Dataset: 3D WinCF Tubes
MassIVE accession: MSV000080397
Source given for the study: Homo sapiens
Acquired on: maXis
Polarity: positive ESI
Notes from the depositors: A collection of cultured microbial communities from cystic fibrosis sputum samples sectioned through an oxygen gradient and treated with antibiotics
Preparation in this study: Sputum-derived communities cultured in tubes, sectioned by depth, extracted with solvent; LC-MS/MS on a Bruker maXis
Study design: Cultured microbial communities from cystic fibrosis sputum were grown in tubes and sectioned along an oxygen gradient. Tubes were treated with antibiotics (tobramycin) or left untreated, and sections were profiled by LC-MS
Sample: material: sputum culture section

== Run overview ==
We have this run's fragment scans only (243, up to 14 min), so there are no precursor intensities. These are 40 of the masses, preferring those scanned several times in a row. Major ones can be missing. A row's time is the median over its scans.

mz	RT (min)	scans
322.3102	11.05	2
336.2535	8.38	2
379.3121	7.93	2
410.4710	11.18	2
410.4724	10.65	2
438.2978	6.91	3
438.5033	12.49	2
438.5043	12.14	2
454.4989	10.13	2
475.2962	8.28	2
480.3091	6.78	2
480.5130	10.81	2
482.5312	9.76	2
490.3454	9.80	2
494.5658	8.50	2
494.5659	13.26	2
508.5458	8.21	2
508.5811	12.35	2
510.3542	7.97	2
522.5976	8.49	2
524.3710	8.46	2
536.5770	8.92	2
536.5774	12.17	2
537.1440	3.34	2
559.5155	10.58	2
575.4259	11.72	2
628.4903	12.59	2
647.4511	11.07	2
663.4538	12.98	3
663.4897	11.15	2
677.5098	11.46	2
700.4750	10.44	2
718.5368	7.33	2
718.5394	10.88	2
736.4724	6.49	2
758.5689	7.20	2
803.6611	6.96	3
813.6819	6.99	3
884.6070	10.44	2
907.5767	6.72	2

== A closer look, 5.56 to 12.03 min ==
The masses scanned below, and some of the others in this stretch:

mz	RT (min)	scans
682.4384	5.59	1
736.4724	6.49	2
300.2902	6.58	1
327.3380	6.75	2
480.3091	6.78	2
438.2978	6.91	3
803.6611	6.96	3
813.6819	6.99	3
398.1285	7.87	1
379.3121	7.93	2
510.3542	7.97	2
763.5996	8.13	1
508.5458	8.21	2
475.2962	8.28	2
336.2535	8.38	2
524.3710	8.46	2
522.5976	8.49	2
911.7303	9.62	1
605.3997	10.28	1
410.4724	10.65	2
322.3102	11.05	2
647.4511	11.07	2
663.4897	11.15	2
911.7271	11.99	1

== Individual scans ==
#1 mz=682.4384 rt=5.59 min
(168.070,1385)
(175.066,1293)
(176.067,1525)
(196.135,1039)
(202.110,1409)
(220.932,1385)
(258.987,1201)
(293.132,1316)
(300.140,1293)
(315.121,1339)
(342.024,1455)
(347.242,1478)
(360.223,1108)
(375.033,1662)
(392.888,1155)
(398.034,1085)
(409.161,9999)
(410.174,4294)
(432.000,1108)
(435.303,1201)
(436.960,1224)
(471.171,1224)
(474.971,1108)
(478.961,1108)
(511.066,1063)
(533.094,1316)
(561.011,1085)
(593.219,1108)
Ranked ion formulas (unconfirmed): C35H66NNaO8P+ 0.17. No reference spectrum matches.

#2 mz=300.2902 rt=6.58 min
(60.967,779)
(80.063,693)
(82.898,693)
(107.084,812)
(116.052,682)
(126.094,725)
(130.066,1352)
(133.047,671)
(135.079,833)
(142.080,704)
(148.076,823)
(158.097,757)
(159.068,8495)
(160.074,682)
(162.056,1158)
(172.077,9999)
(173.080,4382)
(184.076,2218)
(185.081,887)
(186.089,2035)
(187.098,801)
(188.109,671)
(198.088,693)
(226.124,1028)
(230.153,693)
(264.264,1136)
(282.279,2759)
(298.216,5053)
C18H38NO2+; most likely C18H37NO2 as [M+H]+. No structure assigned. Some main peaks are unassigned, so the spectrum may be mixed.

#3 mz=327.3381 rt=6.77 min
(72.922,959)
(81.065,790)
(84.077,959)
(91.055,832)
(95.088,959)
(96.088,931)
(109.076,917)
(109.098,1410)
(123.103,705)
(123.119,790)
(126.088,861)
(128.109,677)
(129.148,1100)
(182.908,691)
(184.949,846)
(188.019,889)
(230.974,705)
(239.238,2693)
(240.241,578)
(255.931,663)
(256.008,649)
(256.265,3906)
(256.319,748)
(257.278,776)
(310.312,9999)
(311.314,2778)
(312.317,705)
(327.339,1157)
C20H43N2O+; most likely C20H42N2O as [M+H]+. No structure assigned.

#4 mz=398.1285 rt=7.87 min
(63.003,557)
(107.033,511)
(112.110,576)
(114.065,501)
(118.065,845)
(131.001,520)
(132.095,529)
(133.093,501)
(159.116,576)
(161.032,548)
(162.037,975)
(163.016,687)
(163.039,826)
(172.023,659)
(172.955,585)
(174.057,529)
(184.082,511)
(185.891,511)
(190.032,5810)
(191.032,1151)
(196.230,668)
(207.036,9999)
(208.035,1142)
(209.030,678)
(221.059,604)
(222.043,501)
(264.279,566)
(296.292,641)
Fragments with one fitting formula: 118.065 C8H8N+, 114.065 C4H8N3O+, 107.033 C3H7O4+. No formula scored well. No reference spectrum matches.

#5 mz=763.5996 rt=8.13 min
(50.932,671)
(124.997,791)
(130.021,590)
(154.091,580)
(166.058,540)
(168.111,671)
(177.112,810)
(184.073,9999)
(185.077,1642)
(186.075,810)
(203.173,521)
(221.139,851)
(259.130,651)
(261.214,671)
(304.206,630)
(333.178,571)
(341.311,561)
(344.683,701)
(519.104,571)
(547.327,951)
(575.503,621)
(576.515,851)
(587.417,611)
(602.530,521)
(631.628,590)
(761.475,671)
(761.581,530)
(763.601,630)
C41H84N2O8P+; most likely C41H80NO8P as [M+NH4]+. No structure assigned.
Fragment ions:
m/z 124.997 C4HN2O3+
m/z 184.073 C5H15NO4P+
m/z 203.173 C10H23N2O2+
m/z 261.214 C13H29N2O3+
m/z 304.206 C22H26N+
m/z 763.601 precursor

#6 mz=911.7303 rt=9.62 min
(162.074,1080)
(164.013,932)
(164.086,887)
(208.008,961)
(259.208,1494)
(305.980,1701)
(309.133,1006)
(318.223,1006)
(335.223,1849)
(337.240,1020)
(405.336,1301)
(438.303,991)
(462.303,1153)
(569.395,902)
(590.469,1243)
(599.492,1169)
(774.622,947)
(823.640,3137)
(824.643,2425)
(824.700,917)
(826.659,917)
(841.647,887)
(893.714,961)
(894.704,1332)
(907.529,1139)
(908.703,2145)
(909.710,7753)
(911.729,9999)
Neutral losses: NH3 to 894.704, H2O to 893.714. No formula scored well. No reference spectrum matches.

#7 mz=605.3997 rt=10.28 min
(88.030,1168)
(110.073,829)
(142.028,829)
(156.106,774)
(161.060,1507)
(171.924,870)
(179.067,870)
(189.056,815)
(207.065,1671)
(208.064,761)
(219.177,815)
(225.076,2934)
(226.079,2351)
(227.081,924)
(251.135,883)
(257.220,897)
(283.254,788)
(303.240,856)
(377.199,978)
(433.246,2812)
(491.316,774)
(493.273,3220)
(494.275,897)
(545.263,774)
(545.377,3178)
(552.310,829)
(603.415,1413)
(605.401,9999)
Ion formula probably C33H58NaO8+. This scan alone may not settle the call.

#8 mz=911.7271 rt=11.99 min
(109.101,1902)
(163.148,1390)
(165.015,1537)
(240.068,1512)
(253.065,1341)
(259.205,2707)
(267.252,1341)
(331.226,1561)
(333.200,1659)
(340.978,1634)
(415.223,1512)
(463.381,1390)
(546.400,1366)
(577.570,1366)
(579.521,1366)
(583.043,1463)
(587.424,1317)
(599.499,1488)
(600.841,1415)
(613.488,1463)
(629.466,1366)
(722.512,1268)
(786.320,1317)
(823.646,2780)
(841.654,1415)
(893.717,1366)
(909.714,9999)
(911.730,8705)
Neutral losses: H2O to 893.717. Fragments with one fitting formula: 163.148 C12H19+, 109.101 C8H13+. No formula scored well. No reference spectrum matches.

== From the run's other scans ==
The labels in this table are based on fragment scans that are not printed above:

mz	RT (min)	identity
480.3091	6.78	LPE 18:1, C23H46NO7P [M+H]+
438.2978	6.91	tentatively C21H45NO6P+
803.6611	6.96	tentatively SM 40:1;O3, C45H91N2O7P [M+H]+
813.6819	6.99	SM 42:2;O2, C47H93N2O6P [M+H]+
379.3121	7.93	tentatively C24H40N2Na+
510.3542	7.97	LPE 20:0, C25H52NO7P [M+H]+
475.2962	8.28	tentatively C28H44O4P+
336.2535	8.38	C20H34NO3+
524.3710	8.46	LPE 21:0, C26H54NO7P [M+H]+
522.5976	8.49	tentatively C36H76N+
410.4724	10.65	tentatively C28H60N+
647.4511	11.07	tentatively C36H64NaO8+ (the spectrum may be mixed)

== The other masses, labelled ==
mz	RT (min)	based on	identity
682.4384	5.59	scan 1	unknown
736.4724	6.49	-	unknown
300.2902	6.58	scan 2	probably C18H37NO2 [M+H]+ (the spectrum may be mixed)
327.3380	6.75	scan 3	probably C20H42N2O [M+H]+
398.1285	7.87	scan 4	unknown
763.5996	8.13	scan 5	probably C41H80NO8P [M+NH4]+
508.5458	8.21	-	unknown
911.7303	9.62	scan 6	unknown
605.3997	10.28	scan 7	tentatively C33H58NaO8+
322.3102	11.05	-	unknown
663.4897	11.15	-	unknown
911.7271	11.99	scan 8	unknown